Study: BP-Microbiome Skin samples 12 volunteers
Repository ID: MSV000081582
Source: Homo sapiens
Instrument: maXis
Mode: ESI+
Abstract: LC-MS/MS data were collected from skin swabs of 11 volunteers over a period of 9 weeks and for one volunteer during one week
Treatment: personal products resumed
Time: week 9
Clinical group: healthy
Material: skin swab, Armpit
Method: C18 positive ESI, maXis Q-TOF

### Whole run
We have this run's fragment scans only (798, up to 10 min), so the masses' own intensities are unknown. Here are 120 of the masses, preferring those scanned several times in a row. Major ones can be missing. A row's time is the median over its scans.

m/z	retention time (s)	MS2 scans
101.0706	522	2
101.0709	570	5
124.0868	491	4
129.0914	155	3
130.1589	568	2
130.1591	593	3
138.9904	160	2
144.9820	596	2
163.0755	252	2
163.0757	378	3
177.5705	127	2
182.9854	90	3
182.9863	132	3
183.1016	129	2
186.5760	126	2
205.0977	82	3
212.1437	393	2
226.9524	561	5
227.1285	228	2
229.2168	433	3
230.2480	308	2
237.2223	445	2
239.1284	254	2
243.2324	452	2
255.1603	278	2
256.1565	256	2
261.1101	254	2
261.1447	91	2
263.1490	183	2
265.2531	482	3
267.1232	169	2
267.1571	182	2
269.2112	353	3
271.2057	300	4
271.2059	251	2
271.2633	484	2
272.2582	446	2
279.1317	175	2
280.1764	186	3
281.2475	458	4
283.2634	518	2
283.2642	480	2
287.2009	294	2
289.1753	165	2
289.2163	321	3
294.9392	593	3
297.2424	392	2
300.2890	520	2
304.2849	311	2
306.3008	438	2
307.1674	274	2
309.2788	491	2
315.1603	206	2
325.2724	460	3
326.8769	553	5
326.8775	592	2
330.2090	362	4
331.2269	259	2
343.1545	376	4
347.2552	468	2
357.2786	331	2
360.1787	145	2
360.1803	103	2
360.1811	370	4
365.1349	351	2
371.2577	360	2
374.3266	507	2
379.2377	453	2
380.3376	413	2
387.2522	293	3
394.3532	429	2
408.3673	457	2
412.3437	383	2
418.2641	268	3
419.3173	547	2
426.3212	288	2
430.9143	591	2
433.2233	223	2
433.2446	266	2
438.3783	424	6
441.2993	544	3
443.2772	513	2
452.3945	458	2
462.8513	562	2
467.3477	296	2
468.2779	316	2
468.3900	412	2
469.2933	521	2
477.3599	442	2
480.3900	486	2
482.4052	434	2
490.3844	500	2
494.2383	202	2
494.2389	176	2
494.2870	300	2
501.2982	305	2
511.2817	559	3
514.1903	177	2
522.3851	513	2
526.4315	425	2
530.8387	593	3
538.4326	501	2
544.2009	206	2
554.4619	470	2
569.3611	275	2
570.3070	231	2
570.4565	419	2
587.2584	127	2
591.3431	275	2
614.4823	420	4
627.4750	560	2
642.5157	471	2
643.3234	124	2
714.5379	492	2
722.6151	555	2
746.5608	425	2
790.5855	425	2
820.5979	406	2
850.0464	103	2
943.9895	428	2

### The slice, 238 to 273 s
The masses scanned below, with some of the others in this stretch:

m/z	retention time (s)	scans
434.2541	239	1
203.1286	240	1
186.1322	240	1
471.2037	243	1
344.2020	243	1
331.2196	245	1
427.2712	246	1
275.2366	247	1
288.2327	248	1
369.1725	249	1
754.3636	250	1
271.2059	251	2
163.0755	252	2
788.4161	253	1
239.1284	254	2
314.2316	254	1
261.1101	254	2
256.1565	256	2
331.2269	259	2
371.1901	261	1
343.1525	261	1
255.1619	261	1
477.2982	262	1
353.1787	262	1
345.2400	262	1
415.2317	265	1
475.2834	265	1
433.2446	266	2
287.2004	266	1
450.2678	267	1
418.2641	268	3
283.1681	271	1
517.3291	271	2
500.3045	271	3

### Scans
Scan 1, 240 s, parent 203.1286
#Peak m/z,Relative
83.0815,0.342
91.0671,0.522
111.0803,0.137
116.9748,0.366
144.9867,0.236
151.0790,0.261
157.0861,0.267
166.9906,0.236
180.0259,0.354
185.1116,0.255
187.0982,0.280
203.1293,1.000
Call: Ion formula C10H19O4+; adduct and structure open. This scan alone may not settle the call.

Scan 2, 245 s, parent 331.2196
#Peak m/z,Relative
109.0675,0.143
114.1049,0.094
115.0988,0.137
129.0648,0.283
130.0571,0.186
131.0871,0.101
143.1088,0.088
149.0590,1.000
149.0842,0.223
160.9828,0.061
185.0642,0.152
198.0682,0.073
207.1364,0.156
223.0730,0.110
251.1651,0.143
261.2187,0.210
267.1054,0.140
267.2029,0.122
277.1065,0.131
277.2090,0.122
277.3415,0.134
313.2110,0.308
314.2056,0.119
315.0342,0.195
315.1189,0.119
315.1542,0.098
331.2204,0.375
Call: Likely formula C16H30N2O5 ([M+H]+, ion C16H31N2O5+). This scan alone may not settle the call.

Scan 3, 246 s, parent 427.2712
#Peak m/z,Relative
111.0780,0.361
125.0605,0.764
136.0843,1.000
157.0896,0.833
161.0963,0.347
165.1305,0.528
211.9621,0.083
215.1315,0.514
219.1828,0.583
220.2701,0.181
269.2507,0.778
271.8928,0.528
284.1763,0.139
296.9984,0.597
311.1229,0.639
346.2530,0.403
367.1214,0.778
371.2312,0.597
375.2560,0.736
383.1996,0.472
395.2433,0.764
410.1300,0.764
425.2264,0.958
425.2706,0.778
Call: Mass differences fit CH4O to 395.2433. Small ions: 125.0605 C7H9O2+.

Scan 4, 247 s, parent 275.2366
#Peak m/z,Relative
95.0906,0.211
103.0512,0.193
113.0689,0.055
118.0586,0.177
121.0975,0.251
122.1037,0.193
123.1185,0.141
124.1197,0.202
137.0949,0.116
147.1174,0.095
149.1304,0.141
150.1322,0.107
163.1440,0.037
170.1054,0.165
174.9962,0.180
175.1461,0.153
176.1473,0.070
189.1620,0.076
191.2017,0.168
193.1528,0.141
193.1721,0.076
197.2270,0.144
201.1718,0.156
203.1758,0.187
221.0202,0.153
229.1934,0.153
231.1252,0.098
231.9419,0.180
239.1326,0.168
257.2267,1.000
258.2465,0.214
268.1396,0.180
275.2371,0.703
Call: Fragment formulas: 257.2267 C19H29+, 229.1934 C17H25+, 189.1620 C14H21+, 147.1174 C11H15+, 137.0949 C9H13O+. Ion formula C19H31O+; adduct and structure open. Some main peaks are unassigned, so the spectrum may be mixed.

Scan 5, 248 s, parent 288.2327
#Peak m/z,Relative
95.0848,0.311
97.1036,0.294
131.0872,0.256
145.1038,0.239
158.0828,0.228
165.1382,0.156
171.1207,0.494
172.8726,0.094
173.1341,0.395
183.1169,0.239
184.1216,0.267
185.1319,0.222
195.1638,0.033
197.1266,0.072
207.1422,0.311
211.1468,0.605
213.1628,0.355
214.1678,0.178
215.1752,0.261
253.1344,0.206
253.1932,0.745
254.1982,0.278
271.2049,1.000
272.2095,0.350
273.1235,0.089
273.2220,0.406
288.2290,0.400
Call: Fragments: 271.2049 C19H27O+, 253.1932 C19H25+, 213.1628 C16H21+, 211.1468 C16H19+. Ion formula probably C19H30NO+.

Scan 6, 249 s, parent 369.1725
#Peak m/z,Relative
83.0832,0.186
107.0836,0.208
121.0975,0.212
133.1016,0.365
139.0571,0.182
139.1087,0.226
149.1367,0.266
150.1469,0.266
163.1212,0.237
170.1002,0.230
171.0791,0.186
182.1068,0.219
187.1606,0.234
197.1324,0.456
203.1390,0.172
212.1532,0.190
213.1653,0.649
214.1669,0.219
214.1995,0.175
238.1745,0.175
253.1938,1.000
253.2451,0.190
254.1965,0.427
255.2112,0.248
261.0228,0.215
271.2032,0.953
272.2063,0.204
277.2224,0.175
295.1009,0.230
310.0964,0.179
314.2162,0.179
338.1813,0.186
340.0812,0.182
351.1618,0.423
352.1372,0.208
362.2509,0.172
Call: Fragments: 351.1618 C19H27O4S+, 271.2032 C19H27O+, 197.1324 C15H17+, 133.1016 C10H13+. Likely formula C19H28O5S ([M+H]+, ion C19H29O5S+). Some main peaks are unassigned, so the spectrum may be mixed.

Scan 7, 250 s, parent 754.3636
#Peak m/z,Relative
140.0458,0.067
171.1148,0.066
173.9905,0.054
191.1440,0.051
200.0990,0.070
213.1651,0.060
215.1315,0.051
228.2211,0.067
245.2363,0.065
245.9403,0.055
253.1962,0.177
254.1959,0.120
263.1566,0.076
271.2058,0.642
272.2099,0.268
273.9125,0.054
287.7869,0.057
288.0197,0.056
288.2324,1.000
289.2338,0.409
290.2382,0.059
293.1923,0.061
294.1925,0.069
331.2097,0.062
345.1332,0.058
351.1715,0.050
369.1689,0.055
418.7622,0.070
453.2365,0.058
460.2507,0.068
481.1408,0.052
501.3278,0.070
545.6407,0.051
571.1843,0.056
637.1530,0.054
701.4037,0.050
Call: Appears at about the same time as scan 6, and together they fit one molecule, C19H28O5S, as [M+H]+ there and [2M+NH4]+ here. So this ion is probably C38H60NO10S2+.

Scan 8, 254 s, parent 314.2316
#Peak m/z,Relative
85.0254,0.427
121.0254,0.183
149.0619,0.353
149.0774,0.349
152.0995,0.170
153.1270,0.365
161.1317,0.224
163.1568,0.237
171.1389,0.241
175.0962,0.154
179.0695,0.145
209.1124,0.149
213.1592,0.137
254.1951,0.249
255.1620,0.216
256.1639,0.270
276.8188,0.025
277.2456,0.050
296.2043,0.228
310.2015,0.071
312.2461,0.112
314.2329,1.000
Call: Ion formula probably C17H32NO4+. This scan alone may not settle the call. Some main peaks are unassigned, so the spectrum may be mixed.

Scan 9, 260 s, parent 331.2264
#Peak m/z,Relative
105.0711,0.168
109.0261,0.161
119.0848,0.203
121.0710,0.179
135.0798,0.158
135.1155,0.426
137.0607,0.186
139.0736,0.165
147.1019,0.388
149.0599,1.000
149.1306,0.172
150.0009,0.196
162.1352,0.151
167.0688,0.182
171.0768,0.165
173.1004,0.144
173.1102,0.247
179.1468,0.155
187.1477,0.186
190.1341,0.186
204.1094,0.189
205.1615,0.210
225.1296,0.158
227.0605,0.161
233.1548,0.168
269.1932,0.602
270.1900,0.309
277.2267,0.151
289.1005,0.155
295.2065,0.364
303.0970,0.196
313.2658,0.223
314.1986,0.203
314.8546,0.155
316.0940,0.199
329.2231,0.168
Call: Peaks explained: 295.2065 C21H27O+, 149.0599 C9H9O2+, 147.1019 C7H15O3+, 135.1155 C10H15+. Ion formula probably C21H31O3+. Some main peaks are unassigned, so the spectrum may be mixed.

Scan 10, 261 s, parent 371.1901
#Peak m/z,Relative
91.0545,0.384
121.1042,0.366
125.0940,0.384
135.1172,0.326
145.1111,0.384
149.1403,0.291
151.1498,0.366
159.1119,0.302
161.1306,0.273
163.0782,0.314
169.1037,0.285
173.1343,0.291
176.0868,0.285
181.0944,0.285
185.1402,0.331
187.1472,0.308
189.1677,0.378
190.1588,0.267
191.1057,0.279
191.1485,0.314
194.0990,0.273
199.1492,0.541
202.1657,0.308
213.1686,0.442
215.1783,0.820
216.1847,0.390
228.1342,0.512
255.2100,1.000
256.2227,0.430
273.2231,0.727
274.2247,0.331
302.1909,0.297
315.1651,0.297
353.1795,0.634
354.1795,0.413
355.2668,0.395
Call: Assigned ions: 273.2231 C19H29O+, 215.1783 C16H23+. Ion formula probably C19H31O5S+.

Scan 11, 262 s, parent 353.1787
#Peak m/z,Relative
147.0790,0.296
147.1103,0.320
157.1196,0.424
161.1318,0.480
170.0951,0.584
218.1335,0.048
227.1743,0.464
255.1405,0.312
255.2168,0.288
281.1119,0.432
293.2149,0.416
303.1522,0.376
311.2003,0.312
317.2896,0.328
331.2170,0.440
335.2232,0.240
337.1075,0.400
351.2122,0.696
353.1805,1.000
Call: Ion formula probably C19H29O4S+. This ion alone may not settle the call. Some main peaks are unassigned, so the spectrum may be mixed.

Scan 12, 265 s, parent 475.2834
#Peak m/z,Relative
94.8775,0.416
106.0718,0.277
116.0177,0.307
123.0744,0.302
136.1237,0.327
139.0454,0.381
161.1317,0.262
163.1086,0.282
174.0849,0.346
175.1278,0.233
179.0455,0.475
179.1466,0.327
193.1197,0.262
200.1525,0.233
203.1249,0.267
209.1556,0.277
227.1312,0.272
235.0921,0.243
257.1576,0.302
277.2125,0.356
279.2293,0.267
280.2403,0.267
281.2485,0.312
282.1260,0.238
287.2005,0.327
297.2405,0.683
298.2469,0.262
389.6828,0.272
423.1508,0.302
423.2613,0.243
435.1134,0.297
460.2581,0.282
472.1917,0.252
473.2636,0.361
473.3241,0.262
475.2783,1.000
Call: Likely formula C23H42N2O6S ([M+H]+, ion C23H43N2O6S+). Likely class: Carboxylic acids and derivatives. This scan alone may not settle the call.

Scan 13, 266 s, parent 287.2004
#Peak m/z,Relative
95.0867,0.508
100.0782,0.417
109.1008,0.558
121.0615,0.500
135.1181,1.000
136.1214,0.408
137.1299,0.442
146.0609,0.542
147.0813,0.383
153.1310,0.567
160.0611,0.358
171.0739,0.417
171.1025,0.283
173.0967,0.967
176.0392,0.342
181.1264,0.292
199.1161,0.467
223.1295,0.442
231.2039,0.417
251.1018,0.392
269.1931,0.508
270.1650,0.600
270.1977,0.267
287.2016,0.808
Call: Assigned product ions: 173.0967 C12H13O+, 135.1181 C10H15+, 109.1008 C8H13+. Likely formula C19H26O2 ([M+H]+, ion C19H27O2+). Some main peaks are unassigned, so the spectrum may be mixed.

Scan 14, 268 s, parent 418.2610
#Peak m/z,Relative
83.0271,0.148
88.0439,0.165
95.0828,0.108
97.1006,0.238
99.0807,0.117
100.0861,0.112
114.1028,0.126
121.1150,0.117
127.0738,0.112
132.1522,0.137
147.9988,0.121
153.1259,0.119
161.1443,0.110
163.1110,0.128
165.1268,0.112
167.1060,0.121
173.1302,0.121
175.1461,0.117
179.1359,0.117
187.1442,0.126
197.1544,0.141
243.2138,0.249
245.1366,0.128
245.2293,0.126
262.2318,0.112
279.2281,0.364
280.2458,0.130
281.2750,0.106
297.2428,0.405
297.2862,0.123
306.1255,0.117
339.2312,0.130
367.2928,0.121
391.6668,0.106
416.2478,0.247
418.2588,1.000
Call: Ion formula probably C21H40NO5S+. This scan alone may not settle the call.

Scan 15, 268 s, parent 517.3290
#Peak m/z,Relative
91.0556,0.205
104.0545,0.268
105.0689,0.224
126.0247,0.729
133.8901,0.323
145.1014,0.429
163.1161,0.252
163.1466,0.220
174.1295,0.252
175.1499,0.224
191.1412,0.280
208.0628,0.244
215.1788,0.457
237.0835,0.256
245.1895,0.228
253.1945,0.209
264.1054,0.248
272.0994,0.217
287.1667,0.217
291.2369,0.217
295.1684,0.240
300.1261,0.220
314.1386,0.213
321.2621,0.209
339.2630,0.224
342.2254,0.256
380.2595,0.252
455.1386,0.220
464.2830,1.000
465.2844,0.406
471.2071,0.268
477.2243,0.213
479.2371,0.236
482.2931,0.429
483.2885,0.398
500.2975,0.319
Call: Fragment formulas: 482.2931 C26H44NO5S+, 464.2830 C26H42NO4S+, 215.1788 C16H23+, 145.1014 C11H13+. Tentatively Taurochenodeoxycholic acid, CC(CCC(=O)NCCS(=O)(=O)O)C1CCC2C3C(O)CC4CC(O)CCC4(C)C3CCC12C or a related isomer (C26H45NO6S, [M+NH4]+).

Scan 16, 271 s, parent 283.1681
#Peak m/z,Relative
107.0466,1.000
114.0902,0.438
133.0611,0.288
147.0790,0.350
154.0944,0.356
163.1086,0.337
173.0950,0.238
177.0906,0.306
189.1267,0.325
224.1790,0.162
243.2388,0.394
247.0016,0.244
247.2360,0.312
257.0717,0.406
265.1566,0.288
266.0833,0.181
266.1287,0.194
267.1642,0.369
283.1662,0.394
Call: Ion formula probably C19H23O2+. This scan alone may not settle the call. Some main peaks are unassigned, so the spectrum may be mixed.

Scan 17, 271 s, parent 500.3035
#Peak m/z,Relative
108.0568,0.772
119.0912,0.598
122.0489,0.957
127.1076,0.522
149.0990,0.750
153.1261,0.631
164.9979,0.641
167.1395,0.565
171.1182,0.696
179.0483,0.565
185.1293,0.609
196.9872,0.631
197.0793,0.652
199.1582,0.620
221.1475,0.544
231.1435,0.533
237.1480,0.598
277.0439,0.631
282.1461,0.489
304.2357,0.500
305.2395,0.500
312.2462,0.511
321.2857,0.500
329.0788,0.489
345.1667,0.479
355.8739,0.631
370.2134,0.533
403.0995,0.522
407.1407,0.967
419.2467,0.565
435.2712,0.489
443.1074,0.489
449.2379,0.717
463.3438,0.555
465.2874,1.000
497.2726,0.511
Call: Comes out with scan 15, and together they fit one molecule, C26H45NO6S, as [M+NH4]+ there and [M+H]+ here. The ion is then C26H46NO6S+.

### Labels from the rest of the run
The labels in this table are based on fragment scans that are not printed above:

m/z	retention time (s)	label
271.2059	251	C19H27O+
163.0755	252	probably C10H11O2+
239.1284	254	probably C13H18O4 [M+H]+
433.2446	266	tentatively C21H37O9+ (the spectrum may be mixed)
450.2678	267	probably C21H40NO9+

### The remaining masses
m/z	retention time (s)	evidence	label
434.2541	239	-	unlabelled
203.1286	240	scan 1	probably C10H19O4+
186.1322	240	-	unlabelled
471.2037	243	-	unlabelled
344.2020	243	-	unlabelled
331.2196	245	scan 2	probably C16H30N2O5 [M+H]+
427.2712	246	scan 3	unlabelled
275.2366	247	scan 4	probably C19H31O+ (the spectrum may be mixed)
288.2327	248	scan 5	tentatively C19H30NO+
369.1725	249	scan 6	probably C19H28O5S [M+H]+ (the spectrum may be mixed)
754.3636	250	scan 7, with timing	probably [2M+NH4]+ of the molecule that gives 369.1725 (C19H28O5S)
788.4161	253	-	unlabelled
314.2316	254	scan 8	tentatively C17H32NO4+ (the spectrum may be mixed)
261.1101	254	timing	probably [M+Na]+ of the molecule that gives 239.1284 (C13H18O4)
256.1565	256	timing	probably [M+NH4]+ of the molecule that gives 239.1284 (C13H18O4)
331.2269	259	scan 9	tentatively C21H31O3+ (the spectrum may be mixed)
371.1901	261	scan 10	tentatively C19H31O5S+
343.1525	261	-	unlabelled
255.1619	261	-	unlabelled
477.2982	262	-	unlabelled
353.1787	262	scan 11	tentatively C19H29O4S+ (the spectrum may be mixed)
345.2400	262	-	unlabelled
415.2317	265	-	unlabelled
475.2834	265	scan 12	probably C23H42N2O6S [M+H]+
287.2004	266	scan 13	probably C19H26O2 [M+H]+ (the spectrum may be mixed)
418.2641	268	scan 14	tentatively C21H40NO5S+
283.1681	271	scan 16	tentatively C19H23O2+ (the spectrum may be mixed)
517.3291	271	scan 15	tentatively Taurochenodeoxycholic acid or an isomer, C26H45NO6S [M+NH4]+
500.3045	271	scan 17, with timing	probably [M+H]+ of the molecule that gives 517.3291 (tentatively Taurochenodeoxycholic acid or an isomer)

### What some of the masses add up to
- At 249 s, 2 masses probably come from one molecule, C19H28O5S: 369.1725 [M+H]+ and 754.3636 [2M+NH4]+.
- At 254 s, 3 masses probably come from one molecule, C13H18O4: 239.1284 [M+H]+, 261.1101 [M+Na]+ and 256.1565 [M+NH4]+.
- At 271 s, 2 masses probably come from one molecule, tentatively Taurochenodeoxycholic acid or an isomer (C26H45NO6S): 517.3291 [M+NH4]+ and 500.3045 [M+H]+.